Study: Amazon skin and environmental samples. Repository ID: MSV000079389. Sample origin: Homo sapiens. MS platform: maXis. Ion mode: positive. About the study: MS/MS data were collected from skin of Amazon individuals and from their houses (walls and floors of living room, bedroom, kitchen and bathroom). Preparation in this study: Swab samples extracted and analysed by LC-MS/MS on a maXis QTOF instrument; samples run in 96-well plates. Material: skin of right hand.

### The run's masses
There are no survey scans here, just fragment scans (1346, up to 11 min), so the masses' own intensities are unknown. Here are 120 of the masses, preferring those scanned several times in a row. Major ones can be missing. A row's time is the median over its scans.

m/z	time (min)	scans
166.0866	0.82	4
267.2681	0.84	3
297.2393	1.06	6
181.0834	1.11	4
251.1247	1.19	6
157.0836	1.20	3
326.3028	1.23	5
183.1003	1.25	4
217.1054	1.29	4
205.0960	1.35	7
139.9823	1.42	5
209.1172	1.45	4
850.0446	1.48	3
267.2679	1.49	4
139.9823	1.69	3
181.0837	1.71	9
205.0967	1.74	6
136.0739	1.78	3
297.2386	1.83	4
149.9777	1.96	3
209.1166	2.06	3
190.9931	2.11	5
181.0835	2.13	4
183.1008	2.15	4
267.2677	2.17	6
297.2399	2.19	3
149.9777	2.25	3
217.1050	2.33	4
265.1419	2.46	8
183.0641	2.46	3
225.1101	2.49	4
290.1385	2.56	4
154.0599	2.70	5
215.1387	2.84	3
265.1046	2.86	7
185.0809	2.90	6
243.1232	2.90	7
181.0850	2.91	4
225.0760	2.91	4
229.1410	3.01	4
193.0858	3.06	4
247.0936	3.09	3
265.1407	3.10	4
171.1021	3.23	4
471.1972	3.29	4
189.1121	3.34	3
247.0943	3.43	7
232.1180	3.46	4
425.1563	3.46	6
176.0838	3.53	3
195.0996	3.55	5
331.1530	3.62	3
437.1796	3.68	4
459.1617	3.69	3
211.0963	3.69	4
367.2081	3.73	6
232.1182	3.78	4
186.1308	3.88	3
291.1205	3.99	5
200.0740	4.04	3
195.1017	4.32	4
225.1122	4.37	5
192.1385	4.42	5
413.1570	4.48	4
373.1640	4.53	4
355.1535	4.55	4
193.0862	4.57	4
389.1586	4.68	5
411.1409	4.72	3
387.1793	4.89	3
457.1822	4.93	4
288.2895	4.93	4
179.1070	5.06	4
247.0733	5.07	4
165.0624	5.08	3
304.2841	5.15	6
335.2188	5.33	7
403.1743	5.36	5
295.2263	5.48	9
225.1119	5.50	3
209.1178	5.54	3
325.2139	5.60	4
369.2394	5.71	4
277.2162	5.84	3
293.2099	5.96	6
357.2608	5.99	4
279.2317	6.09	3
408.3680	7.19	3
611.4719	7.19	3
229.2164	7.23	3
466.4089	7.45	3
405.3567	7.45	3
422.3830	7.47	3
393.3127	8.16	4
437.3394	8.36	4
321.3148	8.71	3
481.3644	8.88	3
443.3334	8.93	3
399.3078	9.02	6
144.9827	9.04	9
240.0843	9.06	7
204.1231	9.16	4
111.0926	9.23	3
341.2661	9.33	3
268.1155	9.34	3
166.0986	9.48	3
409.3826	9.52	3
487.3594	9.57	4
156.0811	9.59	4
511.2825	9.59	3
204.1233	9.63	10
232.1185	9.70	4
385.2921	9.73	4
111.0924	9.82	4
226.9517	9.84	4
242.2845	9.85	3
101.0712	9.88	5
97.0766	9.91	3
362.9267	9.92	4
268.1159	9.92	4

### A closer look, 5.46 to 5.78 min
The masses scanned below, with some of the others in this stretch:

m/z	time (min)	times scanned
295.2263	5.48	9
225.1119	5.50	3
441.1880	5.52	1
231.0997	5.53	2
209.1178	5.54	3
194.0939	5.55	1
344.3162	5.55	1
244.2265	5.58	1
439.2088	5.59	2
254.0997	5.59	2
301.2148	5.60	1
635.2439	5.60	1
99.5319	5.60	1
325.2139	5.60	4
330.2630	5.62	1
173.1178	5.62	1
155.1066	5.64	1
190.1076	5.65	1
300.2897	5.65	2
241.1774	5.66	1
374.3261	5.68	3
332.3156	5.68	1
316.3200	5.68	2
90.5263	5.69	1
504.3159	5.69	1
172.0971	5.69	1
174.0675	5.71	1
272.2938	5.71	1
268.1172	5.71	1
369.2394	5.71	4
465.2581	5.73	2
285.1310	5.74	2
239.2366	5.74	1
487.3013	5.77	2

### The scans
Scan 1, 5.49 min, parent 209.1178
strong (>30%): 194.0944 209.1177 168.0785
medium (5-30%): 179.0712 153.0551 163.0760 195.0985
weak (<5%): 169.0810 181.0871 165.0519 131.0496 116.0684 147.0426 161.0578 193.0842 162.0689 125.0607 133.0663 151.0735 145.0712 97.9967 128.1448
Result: C12H17O3+; most likely C12H16O3 as [M+H]+. No structure assigned. Likely class: Phenol ethers.
Structure candidates for C12H16O3 [M+H]+, most likely first: Elemicin, C=CCc1cc(OC)c(OC)c(OC)c1 33%; gamma-Asarone, C=CCc1cc(OC)c(OC)cc1OC 15%; 1,2,3-trimethoxy-4-prop-2-enylbenzene, C=CCc1ccc(OC)c(OC)c1OC 5%; something else 47%
Peaks: 209.1177 = C12H17O3+ precursor; 194.0944 = C11H14O3+•; 179.0712 = C10H11O3+; 168.0785 = C9H12O3+•; 163.0760 = C10H11O2+; 153.0551 = C8H9O3+

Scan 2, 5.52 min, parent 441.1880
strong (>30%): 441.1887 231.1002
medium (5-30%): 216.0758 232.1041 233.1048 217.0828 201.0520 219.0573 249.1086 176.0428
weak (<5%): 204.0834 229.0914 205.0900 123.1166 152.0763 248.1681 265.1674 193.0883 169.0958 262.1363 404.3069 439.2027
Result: Tentative composition C23H30NaO7+. A better scan would help confirm this.
Structure candidates for C23H30O7 [M+Na]+, most likely first: C=CCc1cc(OC)c(OC(C)C(O)c2cc(OC)c(OC)c(OC)c2)c(OC)c1 22%; CC=Cc1cc(OC)c(OC(C)C(O)c2cc(OC)c(OC)c(OC)c2)c(OC)c1 11%; C=CCc1cc(OC)c(OC(CO)Cc2cc(OC)c(OC)c(OC)c2)c(OC)c1 3%; something else 64%
Peaks: 441.1887 = C23H30NaO7+ precursor; 249.1086 = C12H18NaO4+; 217.0828 = C11H14NaO3+; 216.0758 = C11H13NaO3+•; 201.0520 = C10H10NaO3+; 123.1166 = C9H15+

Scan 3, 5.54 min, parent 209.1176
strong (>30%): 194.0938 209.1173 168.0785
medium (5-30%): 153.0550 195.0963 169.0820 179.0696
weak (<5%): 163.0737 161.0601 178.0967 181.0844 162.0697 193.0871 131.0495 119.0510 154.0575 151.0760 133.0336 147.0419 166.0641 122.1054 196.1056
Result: [M+H]+ of C12H16O3; best candidate, uncertain: Elemicin, C=CCc1cc(OC)c(OC)c(OC)c1.
Structure candidates for C12H16O3 [M+H]+, most likely first: Elemicin, C=CCc1cc(OC)c(OC)c(OC)c1 53%; gamma-Asarone, C=CCc1cc(OC)c(OC)cc1OC 15%; 1,2,3-trimethoxy-4-prop-2-enylbenzene, C=CCc1ccc(OC)c(OC)c1OC 5%; something else 27%
Peaks: 209.1173 = C12H17O3+ precursor; 194.0938 = C11H14O3+•; 179.0696 = C10H11O3+; 168.0785 = C9H12O3+•; 161.0601 = C10H9O2+; 153.0550 = C8H9O3+

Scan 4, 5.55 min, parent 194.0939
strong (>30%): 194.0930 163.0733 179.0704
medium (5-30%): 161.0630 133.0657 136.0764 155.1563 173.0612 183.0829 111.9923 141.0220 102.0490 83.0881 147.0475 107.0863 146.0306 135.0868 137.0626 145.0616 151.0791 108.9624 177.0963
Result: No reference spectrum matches. No confident formula. Low-mass fragments fit 136.0764 C8H10NO+.

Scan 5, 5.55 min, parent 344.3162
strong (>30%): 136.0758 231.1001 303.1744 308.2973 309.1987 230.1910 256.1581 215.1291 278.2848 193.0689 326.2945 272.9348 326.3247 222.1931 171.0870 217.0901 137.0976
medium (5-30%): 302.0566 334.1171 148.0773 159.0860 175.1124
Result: The ion is C20H42NO3+. Some main peaks are unassigned, so the spectrum may be mixed.

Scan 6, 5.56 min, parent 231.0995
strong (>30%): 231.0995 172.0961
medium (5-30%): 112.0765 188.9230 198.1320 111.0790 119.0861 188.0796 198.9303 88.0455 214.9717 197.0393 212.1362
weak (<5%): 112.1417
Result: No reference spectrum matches. No confident formula. Low-mass fragments fit 119.0861 C9H11+, 112.0765 C6H10NO+.

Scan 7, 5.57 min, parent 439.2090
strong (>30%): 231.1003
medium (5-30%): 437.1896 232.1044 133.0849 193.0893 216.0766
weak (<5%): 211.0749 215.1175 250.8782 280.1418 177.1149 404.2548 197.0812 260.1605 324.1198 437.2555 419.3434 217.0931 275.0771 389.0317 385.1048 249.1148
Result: Elutes with scan 3, and the two masses fit one molecule, C12H16O3, as [M+H]+ there and [2M+Na]+ here. That would make the ion C24H32NaO6+.
Peaks: 211.0749 = C14H11O2+; 197.0812 = C10H13O4+

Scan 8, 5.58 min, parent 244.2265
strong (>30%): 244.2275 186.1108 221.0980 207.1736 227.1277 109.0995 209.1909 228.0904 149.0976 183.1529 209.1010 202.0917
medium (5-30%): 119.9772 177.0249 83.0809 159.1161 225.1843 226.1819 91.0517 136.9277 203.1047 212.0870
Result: Tentative composition C14H30NO2+. A better scan would help confirm this. Some main peaks are unassigned, so the spectrum may be mixed.

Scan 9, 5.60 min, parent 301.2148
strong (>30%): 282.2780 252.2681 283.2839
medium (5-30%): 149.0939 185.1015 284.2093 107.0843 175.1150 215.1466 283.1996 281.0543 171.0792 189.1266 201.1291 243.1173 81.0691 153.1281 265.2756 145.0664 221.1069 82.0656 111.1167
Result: Tentative composition C20H29O2+. This spectrum alone may not be enough to confirm it. Some main peaks are unassigned, so the spectrum may be mixed.

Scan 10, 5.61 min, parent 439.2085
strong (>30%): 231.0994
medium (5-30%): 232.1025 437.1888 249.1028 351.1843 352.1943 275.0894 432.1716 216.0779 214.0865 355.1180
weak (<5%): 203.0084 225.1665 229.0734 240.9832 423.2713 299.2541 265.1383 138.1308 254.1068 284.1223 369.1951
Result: Comes out with scan 3, and together they fit one molecule, C12H16O3, as [M+H]+ there and [2M+Na]+ here. So this ion is probably C24H32NaO6+.
Peaks: 275.0894 = C13H16NaO5+; 231.0994 = C12H16NaO3+

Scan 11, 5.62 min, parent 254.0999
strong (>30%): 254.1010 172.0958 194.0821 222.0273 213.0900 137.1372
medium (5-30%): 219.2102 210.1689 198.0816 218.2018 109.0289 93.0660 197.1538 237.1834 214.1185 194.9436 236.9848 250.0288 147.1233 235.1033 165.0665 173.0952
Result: Tentative composition C10H17NNaO5+. This ion alone may not settle the call. Some main peaks are unassigned, so the spectrum may be mixed.

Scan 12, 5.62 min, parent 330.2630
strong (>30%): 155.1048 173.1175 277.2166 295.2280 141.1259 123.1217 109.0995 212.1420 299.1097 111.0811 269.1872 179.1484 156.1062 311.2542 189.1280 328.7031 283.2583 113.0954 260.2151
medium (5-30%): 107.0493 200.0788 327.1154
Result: The ion is C18H36NO4+. A better scan would help confirm this. Some main peaks are unassigned, so the spectrum may be mixed.

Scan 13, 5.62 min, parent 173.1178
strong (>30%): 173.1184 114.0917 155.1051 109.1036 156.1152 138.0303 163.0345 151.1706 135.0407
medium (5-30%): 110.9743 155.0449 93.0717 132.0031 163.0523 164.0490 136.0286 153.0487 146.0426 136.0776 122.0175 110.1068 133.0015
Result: Tentative composition C9H17O3+. Some main peaks are unassigned, so the spectrum may be mixed.

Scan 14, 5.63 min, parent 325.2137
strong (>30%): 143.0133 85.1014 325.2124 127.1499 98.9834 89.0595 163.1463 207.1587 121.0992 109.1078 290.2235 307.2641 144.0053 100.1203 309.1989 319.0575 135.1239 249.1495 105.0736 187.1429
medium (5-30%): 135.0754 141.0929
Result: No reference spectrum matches. No confident formula. Low-mass fragments fit 89.0595 C4H9O2+, 85.1014 C6H13+.

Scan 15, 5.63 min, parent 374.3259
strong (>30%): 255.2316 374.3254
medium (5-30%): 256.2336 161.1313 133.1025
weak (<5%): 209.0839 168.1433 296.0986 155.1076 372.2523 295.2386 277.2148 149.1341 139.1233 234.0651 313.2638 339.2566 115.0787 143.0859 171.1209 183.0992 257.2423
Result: Tentative composition C21H44NO4+. A better scan would help confirm this.
Peaks: 374.3254 = C21H44NO4+ precursor; 255.2316 = C16H31O2+

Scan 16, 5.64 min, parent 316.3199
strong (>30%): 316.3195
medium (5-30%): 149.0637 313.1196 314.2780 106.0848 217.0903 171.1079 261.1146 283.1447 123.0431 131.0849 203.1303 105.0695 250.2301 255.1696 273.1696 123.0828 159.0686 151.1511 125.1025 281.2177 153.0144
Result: Tentative composition C19H42NO2+. A better scan would help confirm this.

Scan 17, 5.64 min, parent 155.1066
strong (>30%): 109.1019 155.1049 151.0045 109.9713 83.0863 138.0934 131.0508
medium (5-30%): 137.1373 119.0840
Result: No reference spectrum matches. No confident formula. Precursor loses CH2O2 to 109.1019. Low-mass fragments fit 109.1019 C8H13+, 83.0863 C6H11+.

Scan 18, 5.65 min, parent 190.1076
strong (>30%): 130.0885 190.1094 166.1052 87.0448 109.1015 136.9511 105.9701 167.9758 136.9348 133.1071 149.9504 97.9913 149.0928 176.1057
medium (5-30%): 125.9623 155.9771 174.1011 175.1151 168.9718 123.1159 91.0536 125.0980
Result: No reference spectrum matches. No confident formula. Low-mass fragments fit 87.0448 C4H7O2+.

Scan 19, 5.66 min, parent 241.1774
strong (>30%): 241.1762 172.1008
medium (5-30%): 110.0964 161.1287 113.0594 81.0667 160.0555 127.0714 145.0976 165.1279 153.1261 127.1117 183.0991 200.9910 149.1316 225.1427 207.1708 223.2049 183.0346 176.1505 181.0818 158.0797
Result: Tentative composition C12H26NaO3+. A better scan would help confirm this.

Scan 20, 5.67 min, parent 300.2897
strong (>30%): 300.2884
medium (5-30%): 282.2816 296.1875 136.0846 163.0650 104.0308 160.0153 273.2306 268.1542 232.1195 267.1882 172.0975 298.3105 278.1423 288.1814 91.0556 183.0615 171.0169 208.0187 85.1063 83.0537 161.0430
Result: Tentative composition C18H38NO2+.

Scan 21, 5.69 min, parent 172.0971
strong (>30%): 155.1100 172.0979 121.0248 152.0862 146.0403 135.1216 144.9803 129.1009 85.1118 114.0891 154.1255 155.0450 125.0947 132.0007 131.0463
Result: Tentative composition C8H14NO3+. A better scan would help confirm this. Some main peaks are unassigned, so the spectrum may be mixed.

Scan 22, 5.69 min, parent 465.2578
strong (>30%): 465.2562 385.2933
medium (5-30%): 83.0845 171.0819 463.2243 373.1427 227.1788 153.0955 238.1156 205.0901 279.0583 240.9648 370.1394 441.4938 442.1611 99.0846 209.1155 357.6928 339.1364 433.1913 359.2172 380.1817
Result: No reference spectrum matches. No confident formula. Low-mass fragments fit 83.0845 C6H11+.

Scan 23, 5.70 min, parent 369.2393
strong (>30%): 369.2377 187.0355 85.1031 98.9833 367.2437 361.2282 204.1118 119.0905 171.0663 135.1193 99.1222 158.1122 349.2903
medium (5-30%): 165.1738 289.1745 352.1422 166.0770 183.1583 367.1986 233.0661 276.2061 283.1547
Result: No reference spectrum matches. No confident formula.

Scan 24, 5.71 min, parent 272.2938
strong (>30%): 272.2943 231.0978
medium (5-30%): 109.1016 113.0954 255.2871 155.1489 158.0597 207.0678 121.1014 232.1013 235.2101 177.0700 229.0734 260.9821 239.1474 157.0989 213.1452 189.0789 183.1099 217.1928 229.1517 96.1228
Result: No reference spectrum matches. No confident formula.

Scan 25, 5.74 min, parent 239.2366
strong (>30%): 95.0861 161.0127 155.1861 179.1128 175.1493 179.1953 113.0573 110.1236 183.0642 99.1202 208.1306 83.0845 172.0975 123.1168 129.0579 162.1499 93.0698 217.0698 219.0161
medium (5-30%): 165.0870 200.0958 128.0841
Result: Tentative composition C16H31O+. Some main peaks are unassigned, so the spectrum may be mixed.

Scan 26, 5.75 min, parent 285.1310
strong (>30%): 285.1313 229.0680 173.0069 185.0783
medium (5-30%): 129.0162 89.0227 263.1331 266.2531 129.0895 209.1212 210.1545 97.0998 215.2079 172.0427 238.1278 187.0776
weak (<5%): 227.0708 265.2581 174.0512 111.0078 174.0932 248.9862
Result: C12H22NaO6+; most likely C12H22O6 as [M+Na]+. No structure assigned.
Structure candidates for C12H22O6 [M+Na]+, most likely first: bis(2-methylpropyl) 2,3-dihydroxybutanedioate, CC(C)COC(=O)C(O)C(O)C(=O)OCC(C)C 13%; ditert-butyl (2R,3R)-2,3-dihydroxybutanedioate, CC(C)(C)OC(=O)C(O)C(O)C(=O)OC(C)(C)C 8%; Dibutyl tartrate, CCCCOC(=O)C(O)C(O)C(=O)OCCCC 7%; something else 72%
Peaks: 285.1313 = C12H22NaO6+ precursor; 229.0680 = C8H14NaO6+; 185.0783 = C7H14NaO4+; 129.0162 = C3H6NaO4+; 111.0078 = C5H3O3+; 89.0227 = C3H5O3+

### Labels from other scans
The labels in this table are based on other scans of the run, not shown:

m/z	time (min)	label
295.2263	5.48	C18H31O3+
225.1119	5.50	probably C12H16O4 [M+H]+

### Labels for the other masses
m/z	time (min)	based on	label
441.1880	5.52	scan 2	tentatively C23H30NaO7+
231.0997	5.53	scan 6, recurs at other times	not assigned (perhaps background, or a peak's tail)
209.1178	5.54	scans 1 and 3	tentatively Elemicin, C12H16O3 [M+H]+
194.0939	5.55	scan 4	not assigned
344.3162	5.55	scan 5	probably C20H42NO3+ (the spectrum may be mixed)
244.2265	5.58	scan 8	tentatively C14H30NO2+ (the spectrum may be mixed)
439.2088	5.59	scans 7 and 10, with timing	probably [2M+Na]+ of the molecule that gives 209.1178 (tentatively Elemicin)
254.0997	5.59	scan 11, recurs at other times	tentatively C10H17NNaO5+ (the spectrum may be mixed) (perhaps background, or a peak's tail)
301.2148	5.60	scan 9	tentatively C20H29O2+ (the spectrum may be mixed)
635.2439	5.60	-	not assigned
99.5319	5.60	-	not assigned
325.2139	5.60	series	probably an ethoxylated polymer, one of a series 44.026 Da apart in neutral mass
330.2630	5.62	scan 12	probably C18H36NO4+ (the spectrum may be mixed)
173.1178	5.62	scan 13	tentatively C9H17O3+ (the spectrum may be mixed)
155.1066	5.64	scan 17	not assigned
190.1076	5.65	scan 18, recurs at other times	not assigned (perhaps background, or a peak's tail)
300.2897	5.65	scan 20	tentatively C18H38NO2+
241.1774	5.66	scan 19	tentatively C12H26NaO3+
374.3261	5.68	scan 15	tentatively C21H44NO4+
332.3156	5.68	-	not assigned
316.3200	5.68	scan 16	tentatively C19H42NO2+
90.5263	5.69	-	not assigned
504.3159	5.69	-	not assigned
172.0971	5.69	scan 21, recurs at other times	tentatively C8H14NO3+ (the spectrum may be mixed) (perhaps background, or a peak's tail)
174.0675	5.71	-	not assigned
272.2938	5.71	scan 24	not assigned
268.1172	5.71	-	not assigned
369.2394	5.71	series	probably an ethoxylated polymer, one of a series 44.026 Da apart in neutral mass
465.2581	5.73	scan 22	not assigned
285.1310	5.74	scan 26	probably C12H22O6 [M+Na]+
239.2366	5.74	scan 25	tentatively C16H31O+ (the spectrum may be mixed)
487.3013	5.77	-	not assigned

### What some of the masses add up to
- At 5.54 min, 2 masses probably come from one molecule, tentatively Elemicin (C12H16O3): 209.1178 [M+H]+ and 439.2088 [2M+Na]+.